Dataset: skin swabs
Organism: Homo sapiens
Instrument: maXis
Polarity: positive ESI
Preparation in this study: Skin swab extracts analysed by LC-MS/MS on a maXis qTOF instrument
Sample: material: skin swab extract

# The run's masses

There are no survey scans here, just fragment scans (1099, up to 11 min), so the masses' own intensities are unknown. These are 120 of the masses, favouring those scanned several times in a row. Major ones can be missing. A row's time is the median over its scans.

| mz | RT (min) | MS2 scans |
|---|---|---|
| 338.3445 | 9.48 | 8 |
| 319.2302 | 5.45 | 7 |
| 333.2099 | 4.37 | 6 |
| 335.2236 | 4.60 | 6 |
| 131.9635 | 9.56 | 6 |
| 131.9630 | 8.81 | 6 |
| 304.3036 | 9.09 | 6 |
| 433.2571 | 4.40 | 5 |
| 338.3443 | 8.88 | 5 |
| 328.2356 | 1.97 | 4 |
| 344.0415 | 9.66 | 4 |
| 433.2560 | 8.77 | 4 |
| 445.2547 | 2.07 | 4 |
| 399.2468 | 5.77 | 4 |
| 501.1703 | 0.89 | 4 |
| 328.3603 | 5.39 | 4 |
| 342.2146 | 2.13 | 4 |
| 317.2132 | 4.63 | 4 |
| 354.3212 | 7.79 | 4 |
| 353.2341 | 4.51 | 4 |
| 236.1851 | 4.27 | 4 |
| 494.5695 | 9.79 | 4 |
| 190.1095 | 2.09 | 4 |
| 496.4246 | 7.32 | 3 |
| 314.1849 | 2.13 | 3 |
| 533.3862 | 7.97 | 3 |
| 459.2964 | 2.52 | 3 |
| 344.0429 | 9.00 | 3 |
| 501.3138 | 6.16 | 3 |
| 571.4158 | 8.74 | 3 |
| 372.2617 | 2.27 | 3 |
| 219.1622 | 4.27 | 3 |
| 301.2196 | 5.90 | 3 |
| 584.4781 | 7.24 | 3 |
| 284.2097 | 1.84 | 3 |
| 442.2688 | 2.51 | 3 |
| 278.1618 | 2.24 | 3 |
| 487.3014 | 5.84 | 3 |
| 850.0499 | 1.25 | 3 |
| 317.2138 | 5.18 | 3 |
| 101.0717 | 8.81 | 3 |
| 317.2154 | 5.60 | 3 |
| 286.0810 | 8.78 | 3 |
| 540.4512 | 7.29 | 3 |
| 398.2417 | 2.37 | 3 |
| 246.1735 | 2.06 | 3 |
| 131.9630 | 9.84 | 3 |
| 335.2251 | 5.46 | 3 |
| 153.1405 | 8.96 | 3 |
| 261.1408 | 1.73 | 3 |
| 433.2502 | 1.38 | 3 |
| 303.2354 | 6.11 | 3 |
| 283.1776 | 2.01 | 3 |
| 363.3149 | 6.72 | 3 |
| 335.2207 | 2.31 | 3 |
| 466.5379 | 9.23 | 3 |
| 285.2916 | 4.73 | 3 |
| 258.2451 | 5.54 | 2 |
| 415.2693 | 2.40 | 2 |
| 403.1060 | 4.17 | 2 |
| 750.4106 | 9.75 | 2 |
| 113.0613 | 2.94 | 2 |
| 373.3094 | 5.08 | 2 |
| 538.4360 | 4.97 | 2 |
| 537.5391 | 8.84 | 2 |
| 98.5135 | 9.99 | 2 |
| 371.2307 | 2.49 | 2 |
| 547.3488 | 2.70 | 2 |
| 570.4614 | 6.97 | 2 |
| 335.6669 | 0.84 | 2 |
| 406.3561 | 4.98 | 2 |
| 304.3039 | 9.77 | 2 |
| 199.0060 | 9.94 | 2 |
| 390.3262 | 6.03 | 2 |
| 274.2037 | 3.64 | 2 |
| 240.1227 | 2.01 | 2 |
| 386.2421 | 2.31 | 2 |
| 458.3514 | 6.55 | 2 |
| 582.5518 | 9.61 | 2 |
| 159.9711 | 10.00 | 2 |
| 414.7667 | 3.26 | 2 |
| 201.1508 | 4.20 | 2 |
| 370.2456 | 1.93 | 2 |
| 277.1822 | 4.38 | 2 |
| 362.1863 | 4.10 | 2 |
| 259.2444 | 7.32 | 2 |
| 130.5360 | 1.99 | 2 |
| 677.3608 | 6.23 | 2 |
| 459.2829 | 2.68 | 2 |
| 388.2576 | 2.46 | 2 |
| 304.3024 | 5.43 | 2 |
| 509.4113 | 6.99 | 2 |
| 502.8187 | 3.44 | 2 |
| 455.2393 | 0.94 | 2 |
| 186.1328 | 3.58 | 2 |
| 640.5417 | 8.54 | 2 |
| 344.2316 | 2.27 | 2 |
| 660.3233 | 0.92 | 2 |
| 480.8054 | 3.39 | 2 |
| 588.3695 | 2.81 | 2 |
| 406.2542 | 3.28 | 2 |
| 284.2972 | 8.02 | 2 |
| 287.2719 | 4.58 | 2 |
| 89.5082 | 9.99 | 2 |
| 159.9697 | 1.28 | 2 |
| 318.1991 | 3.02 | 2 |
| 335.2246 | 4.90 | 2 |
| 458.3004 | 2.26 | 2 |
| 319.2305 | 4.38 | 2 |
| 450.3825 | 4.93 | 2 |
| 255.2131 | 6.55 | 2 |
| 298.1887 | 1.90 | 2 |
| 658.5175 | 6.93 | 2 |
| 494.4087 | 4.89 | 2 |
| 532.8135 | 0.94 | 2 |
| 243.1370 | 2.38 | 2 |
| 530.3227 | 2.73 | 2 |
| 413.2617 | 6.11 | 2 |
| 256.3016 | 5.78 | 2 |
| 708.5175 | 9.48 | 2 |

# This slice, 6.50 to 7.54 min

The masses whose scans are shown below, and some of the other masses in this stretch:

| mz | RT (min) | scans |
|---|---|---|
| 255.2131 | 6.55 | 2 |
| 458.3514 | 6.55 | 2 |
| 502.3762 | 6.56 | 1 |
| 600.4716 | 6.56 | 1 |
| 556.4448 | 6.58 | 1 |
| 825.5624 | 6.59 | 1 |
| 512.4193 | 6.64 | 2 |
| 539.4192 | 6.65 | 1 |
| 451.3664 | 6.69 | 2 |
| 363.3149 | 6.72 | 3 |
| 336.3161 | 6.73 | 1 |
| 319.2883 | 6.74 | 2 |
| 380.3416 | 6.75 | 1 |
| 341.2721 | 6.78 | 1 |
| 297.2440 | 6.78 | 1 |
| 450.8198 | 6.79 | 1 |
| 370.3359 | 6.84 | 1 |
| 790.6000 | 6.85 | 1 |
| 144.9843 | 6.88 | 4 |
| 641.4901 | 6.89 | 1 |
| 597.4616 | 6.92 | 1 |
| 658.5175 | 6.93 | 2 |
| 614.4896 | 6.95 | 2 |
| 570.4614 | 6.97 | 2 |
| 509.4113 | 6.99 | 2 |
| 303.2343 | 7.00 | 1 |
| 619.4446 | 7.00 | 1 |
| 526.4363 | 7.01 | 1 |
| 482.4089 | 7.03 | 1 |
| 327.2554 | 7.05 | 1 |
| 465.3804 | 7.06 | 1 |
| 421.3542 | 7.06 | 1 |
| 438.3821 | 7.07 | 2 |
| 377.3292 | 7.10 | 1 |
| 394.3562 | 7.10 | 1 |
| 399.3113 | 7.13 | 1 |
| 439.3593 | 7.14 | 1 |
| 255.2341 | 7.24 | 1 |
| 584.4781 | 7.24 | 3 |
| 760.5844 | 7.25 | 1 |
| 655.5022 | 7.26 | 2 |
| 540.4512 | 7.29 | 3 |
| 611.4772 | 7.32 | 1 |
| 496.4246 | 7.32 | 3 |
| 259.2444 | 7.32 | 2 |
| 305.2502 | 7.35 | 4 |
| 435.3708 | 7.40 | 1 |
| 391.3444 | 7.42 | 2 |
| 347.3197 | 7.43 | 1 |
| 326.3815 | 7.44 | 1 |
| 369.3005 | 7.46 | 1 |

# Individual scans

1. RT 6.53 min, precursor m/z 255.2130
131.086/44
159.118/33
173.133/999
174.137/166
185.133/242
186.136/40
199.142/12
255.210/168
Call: Ion formula C19H27+; adduct and structure open.
Assigned peaks:
131.086 = C10H11+
173.133 = C13H17+
185.133 = C14H17+
255.210 = C19H27+ (precursor)

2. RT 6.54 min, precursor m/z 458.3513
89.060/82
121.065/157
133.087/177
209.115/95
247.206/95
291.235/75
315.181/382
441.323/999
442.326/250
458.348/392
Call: C25H48NO6+; most likely C25H44O6 as [M+NH4]+. No structure assigned. Likely class: Benzene and substituted derivatives.
Chance of each structure for C25H44O6 [M+NH4]+:
CCCCCCC(C)(C)c1ccc(OCCOCCOCCOCCOCCO)cc1: 50%
CCCCCCCCCc1ccc(OCCOCCOCCOCCOCCO)cc1: 6%
CCC(C)CCC(CC)c1ccc(OCCOCCOCCOCCOCCO)cc1: 4%
CCCCCC(C)(CC)c1ccc(OCCOCCOCCOCCOCCO)cc1: 4%
none of these: 36%
Assigned peaks:
121.065 = C8H9O+
209.115 = C12H17O3+
247.206 = C17H27O+
315.181 = C16H27O6+
441.323 = C25H45O6+
458.348 = C25H48NO6+ (precursor)

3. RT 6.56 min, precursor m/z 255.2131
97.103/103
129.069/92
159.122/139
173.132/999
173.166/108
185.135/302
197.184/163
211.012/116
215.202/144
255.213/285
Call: Ion formula C19H27+; adduct and structure open. This scan alone may not settle the call.

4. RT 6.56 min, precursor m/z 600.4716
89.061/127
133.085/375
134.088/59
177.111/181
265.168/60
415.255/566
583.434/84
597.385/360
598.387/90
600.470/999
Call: Tentatively Polidocanol, CCCCCCCCCCCCOCCOCCOCCOCCOCCOCCOCCOCCOCCO or a related isomer (C30H62O10, [M+NH4]+).
Assigned peaks:
89.061 = C4H9O2+
133.085 = C6H13O3+
177.111 = C8H17O4+
415.255 = C18H39O10+
600.470 = C30H66NO10+ (precursor)

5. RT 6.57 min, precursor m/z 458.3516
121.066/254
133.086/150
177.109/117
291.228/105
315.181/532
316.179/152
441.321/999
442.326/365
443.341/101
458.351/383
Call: Tentatively CCCCCCC(C)(C)c1ccc(OCCOCCOCCOCCOCCO)cc1 or a related isomer (C25H44O6, [M+NH4]+).
Chance of each structure for C25H44O6 [M+NH4]+:
CCCCCCC(C)(C)c1ccc(OCCOCCOCCOCCOCCO)cc1: 42%
CCCCCCCCCc1ccc(OCCOCCOCCOCCOCCO)cc1: 6%
CCCCCC(C)(CC)c1ccc(OCCOCCOCCOCCOCCO)cc1: 4%
none of these: 48%
Assigned peaks:
121.066 = C8H9O+
315.181 = C16H27O6+
441.321 = C25H45O6+
458.351 = C25H48NO6+ (precursor)

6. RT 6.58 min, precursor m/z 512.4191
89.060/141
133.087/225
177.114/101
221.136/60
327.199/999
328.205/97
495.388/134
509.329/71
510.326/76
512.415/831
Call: C26H58NO8+; most likely C26H54O8 as [M+NH4]+. No structure assigned.
Chance of each structure for C26H54O8 [M+NH4]+:
Dodecylheptaglycol, CCCCCCCCCCCCOCCOCCOCCOCCOCCOCCOCCO: 18%
CCCCCCCCCCC(C)OCCOCCOCCOCCOCCOCCOCCO (in silico): 7%
CCCCCCCC(CCCC)OCCOCCOCCOCCOCCOCCOCCO: 6%
none of these: 69%
Assigned peaks:
89.060 = C4H9O2+
133.087 = C6H13O3+
177.114 = C8H17O4+
221.136 = C10H21O5+
327.199 = C14H31O8+
495.388 = C26H55O8+
512.415 = C26H58NO8+ (precursor)

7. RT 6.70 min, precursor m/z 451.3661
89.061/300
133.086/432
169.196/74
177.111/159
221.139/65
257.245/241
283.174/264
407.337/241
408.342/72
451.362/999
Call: C24H51O7+; most likely C24H50O7 as [M+H]+. No structure assigned.
Chance of each structure for C24H50O7 [M+H]+:
Hexaethylene glycol monododecyl ether, CCCCCCCCCCCCOCCOCCOCCOCCOCCOCCO: 46%
none of these: 54%
Assigned peaks:
169.196 = C12H25+
257.245 = C16H33O2+
283.174 = C12H27O7+
407.337 = C22H47O6+
451.362 = C24H51O7+ (precursor)

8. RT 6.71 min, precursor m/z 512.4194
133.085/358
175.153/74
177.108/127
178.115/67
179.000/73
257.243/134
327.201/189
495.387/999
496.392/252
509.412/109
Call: Tentative composition C26H58NO8+. This scan alone may not settle the call.
Chance of each structure for C26H54O8 [M+NH4]+:
Dodecylheptaglycol, CCCCCCCCCCCCOCCOCCOCCOCCOCCOCCOCCO: 24%
none of these: 76%
Assigned peaks:
133.085 = C6H13O3+
327.201 = C14H31O8+
495.387 = C26H55O8+

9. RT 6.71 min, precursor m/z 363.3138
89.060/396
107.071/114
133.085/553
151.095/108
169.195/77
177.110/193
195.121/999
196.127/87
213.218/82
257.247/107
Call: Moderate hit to 3,6,9,12-Tetraoxatetracosan-1-ol, CCCCCCCCCCCCOCCOCCOCCOCCO; C20H42O5 as [M+H]+. The formula is firmer than the structure. Chain isomers are possible.
Assigned peaks:
151.095 = C6H15O4+
169.195 = C12H25+
195.121 = C8H19O5+
257.247 = C16H33O2+

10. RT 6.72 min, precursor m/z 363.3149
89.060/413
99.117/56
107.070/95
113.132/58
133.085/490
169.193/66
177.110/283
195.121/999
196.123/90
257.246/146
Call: Tentatively 3,6,9,12-Tetraoxatetracosan-1-ol, CCCCCCCCCCCCOCCOCCOCCOCCO or a related isomer (C20H42O5, [M+H]+).
Chance of each structure for C20H42O5 [M+H]+:
3,6,9,12-Tetraoxatetracosan-1-ol, CCCCCCCCCCCCOCCOCCOCCOCCO: 41%
none of these: 59%
Assigned peaks:
99.117 = C7H15+
107.070 = C4H11O3+
113.132 = C8H17+
169.193 = C12H25+
195.121 = C8H19O5+
257.246 = C16H33O2+

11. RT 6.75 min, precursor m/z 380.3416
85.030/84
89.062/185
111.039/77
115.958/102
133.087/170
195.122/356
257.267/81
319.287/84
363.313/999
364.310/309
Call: Elutes with scan 9, and the two masses fit one molecule, C20H42O5, as [M+H]+ there and [M+NH4]+ here. Tentatively 3,6,9,12-Tetraoxatetracosan-1-ol, CCCCCCCCCCCCOCCOCCOCCOCCO or a related isomer (C20H42O5, [M+NH4]+).
Assigned peaks:
85.030 = C4H5O2+
195.122 = C8H19O5+
319.287 = C18H39O4+
363.313 = C20H43O5+

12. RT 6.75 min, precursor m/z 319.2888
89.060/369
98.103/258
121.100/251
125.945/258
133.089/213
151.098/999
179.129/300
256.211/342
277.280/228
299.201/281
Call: Neutral losses: C2H2O to 277.280. Fragments with one fitting formula: 89.060 C4H9O2+.

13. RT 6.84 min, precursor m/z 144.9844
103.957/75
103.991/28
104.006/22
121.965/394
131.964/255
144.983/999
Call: Likely chromium adduct ion: CrC2H7NO3+.

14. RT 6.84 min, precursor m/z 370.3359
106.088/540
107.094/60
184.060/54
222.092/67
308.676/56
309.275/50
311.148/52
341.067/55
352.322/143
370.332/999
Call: Tentatively the lipid FA 18:1 amide of diethanolamine (C22H43NO3, [M+H]+). This scan alone may not settle the call.
Assigned peaks:
106.088 = C4H12NO2+
309.275 = C20H37O2+
352.322 = C22H42NO2+
370.332 = C22H44NO3+ (precursor)

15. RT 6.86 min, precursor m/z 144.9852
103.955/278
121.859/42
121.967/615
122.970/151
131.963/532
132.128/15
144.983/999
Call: Likely chromium adduct ion: CrC2H7NO3+.

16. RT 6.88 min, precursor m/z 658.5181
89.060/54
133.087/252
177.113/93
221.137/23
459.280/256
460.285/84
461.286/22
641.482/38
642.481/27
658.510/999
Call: Tentative composition C33H72NO11+.
Chance of each structure for C33H68O11 [M+NH4]+:
C13-Alcohol-10-ethoxylate, CCCCCCCCCCCCCOCCOCCOCCOCCOCCOCCOCCOCCOCCOCCO: 18%
CCCCCCCCCCCC(C)OCCOCCOCCOCCOCCOCCOCCOCCOCCOCCO: 6%
none of these: 76%
Assigned peaks:
89.060 = C4H9O2+
133.087 = C6H13O3+
177.113 = C8H17O4+
221.137 = C10H21O5+
459.280 = C20H43O11+
641.482 = C33H69O11+
642.481 = C32H68NO11+
658.510 = C33H72NO11+ (precursor)

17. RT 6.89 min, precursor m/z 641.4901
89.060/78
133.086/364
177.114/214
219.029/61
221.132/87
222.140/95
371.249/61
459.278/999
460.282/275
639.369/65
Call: Tentative composition C33H69O11+. Another ion of the same compound would help confirm this.
Assigned peaks:
89.060 = C4H9O2+
133.086 = C6H13O3+
177.114 = C8H17O4+
221.132 = C17H17+
459.278 = C20H43O11+

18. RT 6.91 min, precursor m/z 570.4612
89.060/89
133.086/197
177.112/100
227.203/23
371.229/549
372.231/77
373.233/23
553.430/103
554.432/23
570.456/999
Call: C29H64NO9+; most likely C29H60O9 as [M+NH4]+. No structure assigned.
Chance of each structure for C29H60O9 [M+NH4]+:
CCCCCCCCCCCC(C)OCCOCCOCCOCCOCCOCCOCCOCCO: 23%
CCCCCCCCCCCCCOCCOCCOCCOCCOCCOCCOCCOCCO: 6%
CCCCCCC(CCCCCC)OCCOCCOCCOCCOCCOCCOCCOCCO (in silico): 3%
none of these: 68%
Assigned peaks:
89.060 = C4H9O2+
133.086 = C6H13O3+
177.112 = C8H17O4+
371.229 = C16H35O9+
553.430 = C29H61O9+
570.456 = C29H64NO9+ (precursor)

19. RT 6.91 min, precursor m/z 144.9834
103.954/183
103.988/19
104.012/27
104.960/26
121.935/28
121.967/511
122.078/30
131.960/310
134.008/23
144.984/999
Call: Tentative composition C5H2N2NaS+. This scan alone may not settle the call. Some main peaks are unassigned, so the spectrum may be mixed.

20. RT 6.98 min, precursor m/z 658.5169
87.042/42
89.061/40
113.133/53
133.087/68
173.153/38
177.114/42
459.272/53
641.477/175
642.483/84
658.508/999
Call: Tentative composition C33H72NO11+. This scan alone may not settle the call.
Assigned peaks:
89.061 = C4H9O2+
113.133 = C8H17+
133.087 = C6H13O3+
173.153 = C10H21O2+
641.477 = C33H69O11+
658.508 = C33H72NO11+ (precursor)

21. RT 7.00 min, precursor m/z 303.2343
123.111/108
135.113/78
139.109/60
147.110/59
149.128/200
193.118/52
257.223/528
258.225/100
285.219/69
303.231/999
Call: Ion formula C20H31O2+; adduct and structure open.

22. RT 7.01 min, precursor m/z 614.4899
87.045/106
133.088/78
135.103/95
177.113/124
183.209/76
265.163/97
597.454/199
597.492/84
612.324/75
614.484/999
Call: Tentative composition C31H68NO10+. This scan alone may not settle the call.
Assigned peaks:
87.045 = C4H7O2+
135.103 = C6H15O3+
177.113 = C8H17O4+
183.209 = C13H27+
265.163 = C12H25O6+
597.454 = C31H65O10+
614.484 = C31H68NO10+ (precursor)

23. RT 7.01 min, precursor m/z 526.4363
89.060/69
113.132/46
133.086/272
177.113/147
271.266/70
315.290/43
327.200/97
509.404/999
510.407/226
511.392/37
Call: C27H60NO8+; most likely C27H56O8 as [M+NH4]+. No structure assigned.
Chance of each structure for C27H56O8 [M+NH4]+:
CCCCCCCCCCCCCOCCOCCOCCOCCOCCOCCOCCO: 23%
CC(C)CCCCCCCCCCOCCOCCOCCOCCOCCOCCOCCO: 16%
none of these: 61%
Assigned peaks:
113.132 = C8H17+
271.266 = C17H35O2+
327.200 = C14H31O8+
509.404 = C27H57O8+

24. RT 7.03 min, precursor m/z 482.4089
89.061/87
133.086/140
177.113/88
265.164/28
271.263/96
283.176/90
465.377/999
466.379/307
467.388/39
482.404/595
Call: C25H56NO7+; most likely C25H52O7 as [M+NH4]+. No structure assigned.
Chance of each structure for C25H52O7 [M+NH4]+:
CCCCCCCCCCCCCOCCOCCOCCOCCOCCOCCO: 33%
CC(C)CCCCCCCCCCOCCOCCOCCOCCOCCOCCO: 15%
none of these: 52%
Assigned peaks:
283.176 = C12H27O7+
465.377 = C25H53O7+
482.404 = C25H56NO7+ (precursor)

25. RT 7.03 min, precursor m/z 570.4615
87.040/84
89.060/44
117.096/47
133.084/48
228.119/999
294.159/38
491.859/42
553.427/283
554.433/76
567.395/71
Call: Tentative composition C29H64NO9+. This scan alone may not settle the call.

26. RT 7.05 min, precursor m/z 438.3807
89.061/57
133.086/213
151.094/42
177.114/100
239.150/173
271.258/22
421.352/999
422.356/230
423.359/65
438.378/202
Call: C23H52NO6+; most likely C23H48O6 as [M+NH4]+. No structure assigned.
Chance of each structure for C23H48O6 [M+NH4]+:
2-[2-[2-[2-(2-tridecoxyethoxy)ethoxy]ethoxy]ethoxy]ethanol, CCCCCCCCCCCCCOCCOCCOCCOCCOCCO: 37%
CCCCCCCCCCC(C)COCCOCCOCCOCCOCCO (in silico): 3%
none of these: 60%
Assigned peaks:
239.150 = C10H23O6+
421.352 = C23H49O6+
438.378 = C23H52NO6+ (precursor)

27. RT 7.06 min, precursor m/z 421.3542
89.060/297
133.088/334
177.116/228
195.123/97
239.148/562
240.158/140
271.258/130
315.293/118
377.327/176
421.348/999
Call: Appears at about the same time as scan 26, and together they fit one molecule, C23H48O6, as [M+NH4]+ there and [M+H]+ here. So this ion is probably C23H49O6+.
Chance of each structure for C23H48O6 [M+H]+:
2-[2-[2-[2-(2-tridecoxyethoxy)ethoxy]ethoxy]ethoxy]ethanol, CCCCCCCCCCCCCOCCOCCOCCOCCOCCO: 46%
CC(C)CC(C)CC(C)CC(C)COCCOCCOCCOCCOCCO: 4%
CC(C)CC(C)CCCC(C)CCOCCOCCOCCOCCOCCO: 3%
none of these: 47%
Assigned peaks:
195.123 = C8H19O5+
239.148 = C10H23O6+
377.327 = C21H45O5+
421.348 = C23H49O6+ (precursor)

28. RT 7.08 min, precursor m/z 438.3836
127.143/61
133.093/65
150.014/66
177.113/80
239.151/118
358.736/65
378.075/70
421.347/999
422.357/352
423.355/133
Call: C23H52NO6+; most likely C23H48O6 as [M+NH4]+. No structure assigned. This scan alone may not settle the call.
Chance of each structure for C23H48O6 [M+NH4]+:
2-[2-[2-[2-(2-tridecoxyethoxy)ethoxy]ethoxy]ethoxy]ethanol, CCCCCCCCCCCCCOCCOCCOCCOCCOCCO: 34%
CCCCCCCCCCC(C)COCCOCCOCCOCCOCCO (in silico): 3%
none of these: 63%
Assigned peaks:
421.347 = C23H49O6+

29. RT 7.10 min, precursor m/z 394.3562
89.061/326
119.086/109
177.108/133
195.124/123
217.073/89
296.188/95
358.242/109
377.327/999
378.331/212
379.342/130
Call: C21H48NO5+; most likely C21H44O5 as [M+NH4]+. No structure assigned. This scan alone may not settle the call.
Chance of each structure for C21H44O5 [M+NH4]+:
2-[2-[2-(2-tridecoxyethoxy)ethoxy]ethoxy]ethanol, CCCCCCCCCCCCCOCCOCCOCCOCCO: 19%
2-[2-[2-[2-(11-methyldodecoxy)ethoxy]ethoxy]ethoxy]ethanol, CC(C)CCCCCCCCCCOCCOCCOCCOCCO: 8%
CCCCCCCCCC(C)CCOCCOCCOCCOCCO (in silico): 3%
none of these: 70%
Assigned peaks:
119.086 = C9H11+
195.124 = C8H19O5+
377.327 = C21H45O5+

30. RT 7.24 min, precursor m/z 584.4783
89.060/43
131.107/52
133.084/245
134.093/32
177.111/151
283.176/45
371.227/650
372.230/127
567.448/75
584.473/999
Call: Tentatively CCCCCCCCCCCCCCOCCOCCOCCOCCOCCOCCOCCOCCO or a related isomer (C30H62O9, [M+NH4]+). This scan alone may not settle the call.
Assigned peaks:
89.060 = C4H9O2+
131.107 = C7H15O2+
177.111 = C8H17O4+
283.176 = C12H27O7+
371.227 = C16H35O9+
567.448 = C30H63O9+
584.473 = C30H66NO9+ (precursor)

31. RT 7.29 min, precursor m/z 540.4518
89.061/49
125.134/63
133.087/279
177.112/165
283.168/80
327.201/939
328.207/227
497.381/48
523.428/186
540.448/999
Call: Neutral losses: NH3 to 523.428. Fragments with one fitting formula: 125.134 C9H17+, 89.061 C4H9O2+.

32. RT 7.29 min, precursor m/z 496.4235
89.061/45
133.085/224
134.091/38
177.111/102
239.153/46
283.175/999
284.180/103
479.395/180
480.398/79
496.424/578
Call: C26H58NO7+; most likely C26H54O7 as [M+NH4]+. No structure assigned.
Chance of each structure for C26H54O7 [M+NH4]+:
3,6,9,12,15,18-Hexaoxadotriacontan-1-ol, CCCCCCCCCCCCCCOCCOCCOCCOCCOCCOCCO: 28%
CCCCCCCCCCCCC(C)OCCOCCOCCOCCOCCOCCO (in silico): 5%
none of these: 67%
Assigned peaks:
283.175 = C12H27O7+
479.395 = C26H55O7+
496.424 = C26H58NO7+ (precursor)

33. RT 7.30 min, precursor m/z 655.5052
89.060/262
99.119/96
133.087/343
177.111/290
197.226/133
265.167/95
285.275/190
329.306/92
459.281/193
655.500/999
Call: C34H71O11+; most likely C34H70O11 as [M+H]+. No structure assigned. This scan alone may not settle the call.
Chance of each structure for C34H70O11 [M+H]+:
CCCCCCCCCCCCCCOCCOCCOCCOCCOCCOCCOCCOCCOCCOCCO: 38%
none of these: 62%
Assigned peaks:
89.060 = C4H9O2+
133.087 = C6H13O3+
177.111 = C8H17O4+
197.226 = C14H29+
265.167 = C12H25O6+
329.306 = C20H41O3+
459.281 = C20H43O11+
655.500 = C34H71O11+ (precursor)

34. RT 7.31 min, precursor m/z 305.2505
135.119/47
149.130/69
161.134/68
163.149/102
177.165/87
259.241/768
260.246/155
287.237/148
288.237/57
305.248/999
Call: Tentative composition C20H33O2+.
Assigned peaks:
161.134 = C12H17+
163.149 = C12H19+
177.165 = C13H21+
259.241 = C19H31+
287.237 = C20H31O+
305.248 = C20H33O2+ (precursor)

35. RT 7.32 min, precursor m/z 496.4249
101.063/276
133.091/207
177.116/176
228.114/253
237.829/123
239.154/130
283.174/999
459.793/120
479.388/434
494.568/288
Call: Ion formula C26H58NO7+; adduct and structure open. This scan alone may not settle the call.

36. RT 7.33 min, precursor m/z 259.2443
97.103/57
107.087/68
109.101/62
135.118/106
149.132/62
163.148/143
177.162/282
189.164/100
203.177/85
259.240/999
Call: Ion formula C19H31+; adduct and structure open.
Assigned peaks:
109.101 = C8H13+
135.118 = C10H15+
149.132 = C11H17+
163.148 = C12H19+
177.162 = C13H21+
189.164 = C14H21+
203.177 = C15H23+
259.240 = C19H31+ (precursor)

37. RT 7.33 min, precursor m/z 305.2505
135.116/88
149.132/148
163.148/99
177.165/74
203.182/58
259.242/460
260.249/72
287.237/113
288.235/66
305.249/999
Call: Tentative composition C20H33O2+.
Assigned peaks:
135.116 = C10H15+
149.132 = C11H17+
163.148 = C12H19+
177.165 = C13H21+
259.242 = C19H31+
287.237 = C20H31O+
305.249 = C20H33O2+ (precursor)

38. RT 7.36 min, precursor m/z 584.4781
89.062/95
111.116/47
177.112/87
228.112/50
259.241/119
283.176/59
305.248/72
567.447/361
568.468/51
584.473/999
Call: Tentative composition C30H66NO9+. This scan alone may not settle the call.
Chance of each structure for C30H62O9 [M+NH4]+:
CCCCCCCCCCCCCCOCCOCCOCCOCCOCCOCCOCCOCCO: 27%
CCCCCCCCCCCCC(C)OCCOCCOCCOCCOCCOCCOCCOCCO (in silico): 3%
none of these: 70%
Assigned peaks:
111.116 = C8H15+
177.112 = C8H17O4+
259.241 = C19H31+
283.176 = C12H27O7+
305.248 = C20H33O2+
567.447 = C30H63O9+
584.473 = C30H66NO9+ (precursor)

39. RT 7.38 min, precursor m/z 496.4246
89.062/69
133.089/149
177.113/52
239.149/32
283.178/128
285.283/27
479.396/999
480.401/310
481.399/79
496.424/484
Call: Tentatively 3,6,9,12,15,18-Hexaoxadotriacontan-1-ol, CCCCCCCCCCCCCCOCCOCCOCCOCCOCCOCCO or a related isomer (C26H54O7, [M+NH4]+). Likely class: Organooxygen compounds.
Assigned peaks:
283.178 = C12H27O7+
479.396 = C26H55O7+
496.424 = C26H58NO7+ (precursor)

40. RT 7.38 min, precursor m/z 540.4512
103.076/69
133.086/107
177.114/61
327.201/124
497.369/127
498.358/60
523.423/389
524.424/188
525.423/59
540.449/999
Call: Neutral losses: NH3 to 523.423.

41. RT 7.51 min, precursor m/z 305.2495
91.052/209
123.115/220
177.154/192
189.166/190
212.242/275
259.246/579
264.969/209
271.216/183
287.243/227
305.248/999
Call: Ion formula C20H33O2+; adduct and structure open. This scan alone may not settle the call.

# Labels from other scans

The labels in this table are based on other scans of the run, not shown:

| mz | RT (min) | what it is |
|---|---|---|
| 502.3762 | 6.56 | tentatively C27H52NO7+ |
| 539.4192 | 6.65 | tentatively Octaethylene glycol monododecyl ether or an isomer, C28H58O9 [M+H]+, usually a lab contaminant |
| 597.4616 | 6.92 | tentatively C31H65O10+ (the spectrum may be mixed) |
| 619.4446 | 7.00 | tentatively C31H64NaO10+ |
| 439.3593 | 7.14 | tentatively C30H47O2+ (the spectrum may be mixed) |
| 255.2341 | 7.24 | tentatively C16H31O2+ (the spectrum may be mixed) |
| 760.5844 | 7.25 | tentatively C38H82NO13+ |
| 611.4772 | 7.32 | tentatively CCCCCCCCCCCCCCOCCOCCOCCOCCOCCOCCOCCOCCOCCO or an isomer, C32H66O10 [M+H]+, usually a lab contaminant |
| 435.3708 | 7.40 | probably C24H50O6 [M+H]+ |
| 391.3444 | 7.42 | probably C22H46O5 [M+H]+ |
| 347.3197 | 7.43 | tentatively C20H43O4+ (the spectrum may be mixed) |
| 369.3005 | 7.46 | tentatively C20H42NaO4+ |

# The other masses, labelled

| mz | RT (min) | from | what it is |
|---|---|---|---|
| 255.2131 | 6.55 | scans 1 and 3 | C19H27+ |
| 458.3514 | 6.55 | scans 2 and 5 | tentatively CCCCCCC(C)(C)c1ccc(OCCOCCOCCOCCOCCO)cc1 or an isomer, C25H44O6 [M+NH4]+, usually a lab contaminant |
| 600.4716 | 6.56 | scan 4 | tentatively Polidocanol or an isomer, C30H62O10 [M+NH4]+, usually a lab contaminant |
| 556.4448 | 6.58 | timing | probably [M+NH4]+ of the molecule that gives 539.4192 (tentatively Octaethylene glycol monododecyl ether or an isomer), usually a lab contaminant |
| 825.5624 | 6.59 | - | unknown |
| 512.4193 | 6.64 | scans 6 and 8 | probably C26H54O8 [M+NH4]+ |
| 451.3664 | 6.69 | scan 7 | probably C24H50O7 [M+H]+ |
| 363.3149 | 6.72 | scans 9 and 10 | tentatively 3,6,9,12-Tetraoxatetracosan-1-ol or an isomer, C20H42O5 [M+H]+, usually a lab contaminant |
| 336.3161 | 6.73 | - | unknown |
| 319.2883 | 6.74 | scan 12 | unknown |
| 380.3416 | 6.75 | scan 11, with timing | probably [M+NH4]+ of the molecule that gives 363.3149 (tentatively 3,6,9,12-Tetraoxatetracosan-1-ol or an isomer), usually a lab contaminant |
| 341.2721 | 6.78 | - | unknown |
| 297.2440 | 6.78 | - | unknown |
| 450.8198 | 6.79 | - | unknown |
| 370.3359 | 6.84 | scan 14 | tentatively FA 18:1 amide of diethanolamine, C22H43NO3 [M+H]+, usually a lab contaminant |
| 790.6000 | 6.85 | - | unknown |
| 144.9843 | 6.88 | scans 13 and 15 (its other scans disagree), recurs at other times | probably a chromium adduct ion (perhaps background, or a peak's tail) |
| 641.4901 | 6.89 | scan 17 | tentatively C33H69O11+ |
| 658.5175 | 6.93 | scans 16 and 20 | tentatively C33H72NO11+ |
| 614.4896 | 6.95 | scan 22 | tentatively C31H68NO10+ |
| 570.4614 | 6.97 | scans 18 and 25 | probably C29H60O9 [M+NH4]+, in a PEG-type series, so probably a contaminant |
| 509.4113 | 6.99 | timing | probably [M+H]+ of the molecule that gives 526.4363 (C27H56O8), in a PEG-type series, so probably a contaminant |
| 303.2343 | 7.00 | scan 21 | probably C20H31O2+ |
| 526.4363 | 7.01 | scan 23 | probably C27H56O8 [M+NH4]+, in a PEG-type series, so probably a contaminant |
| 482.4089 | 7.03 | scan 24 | probably C25H52O7 [M+NH4]+, in a PEG-type series, so probably a contaminant |
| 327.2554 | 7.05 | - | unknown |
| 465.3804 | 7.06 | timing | probably [M+H]+ of the molecule that gives 482.4089 (C25H52O7), in a PEG-type series, so probably a contaminant |
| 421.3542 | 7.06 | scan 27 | probably C23H48O6 [M+H]+ |
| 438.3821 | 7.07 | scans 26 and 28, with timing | probably [M+NH4]+ of the molecule that gives 421.3542 (C23H48O6) |
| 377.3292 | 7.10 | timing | probably [M+H]+ of the molecule that gives 394.3562 (C21H44O5), in a PEG-type series, so probably a contaminant |
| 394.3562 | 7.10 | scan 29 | probably C21H44O5 [M+NH4]+, in a PEG-type series, so probably a contaminant |
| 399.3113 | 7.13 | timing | probably [M+Na]+ of the molecule that gives 394.3562 (C21H44O5), in a PEG-type series, so probably a contaminant |
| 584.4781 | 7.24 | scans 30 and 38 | tentatively CCCCCCCCCCCCCCOCCOCCOCCOCCOCCOCCOCCOCCO or an isomer, C30H62O9 [M+NH4]+, usually a lab contaminant |
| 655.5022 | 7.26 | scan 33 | probably C34H70O11 [M+H]+ |
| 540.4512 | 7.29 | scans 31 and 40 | unknown |
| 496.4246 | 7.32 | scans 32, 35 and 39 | tentatively 3,6,9,12,15,18-Hexaoxadotriacontan-1-ol or an isomer, C26H54O7 [M+NH4]+, usually a lab contaminant |
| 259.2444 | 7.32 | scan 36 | C19H31+ |
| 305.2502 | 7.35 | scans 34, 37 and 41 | tentatively C20H33O2+ |
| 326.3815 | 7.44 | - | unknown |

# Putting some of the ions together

- At 6.65 min, 2 masses probably come from one molecule, tentatively Octaethylene glycol monododecyl ether or an isomer (C28H58O9), usually a lab contaminant: 539.4192 [M+H]+ and 556.4448 [M+NH4]+.
- At 6.72 min, 2 masses probably come from one molecule, tentatively 3,6,9,12-Tetraoxatetracosan-1-ol or an isomer (C20H42O5), usually a lab contaminant: 363.3149 [M+H]+ and 380.3416 [M+NH4]+.
- At 7.01 min, 2 masses probably come from one molecule, C27H56O8, in a PEG-type series, so probably a contaminant: 526.4363 [M+NH4]+ and 509.4113 [M+H]+.
- At 7.03 min, 2 masses probably come from one molecule, C25H52O7, in a PEG-type series, so probably a contaminant: 482.4089 [M+NH4]+ and 465.3804 [M+H]+.
- At 7.06 min, 2 masses probably come from one molecule, C23H48O6: 421.3542 [M+H]+ and 438.3821 [M+NH4]+.
- At 7.10 min, 3 masses probably come from one molecule, C21H44O5, in a PEG-type series, so probably a contaminant: 394.3562 [M+NH4]+, 377.3292 [M+H]+ and 399.3113 [M+Na]+.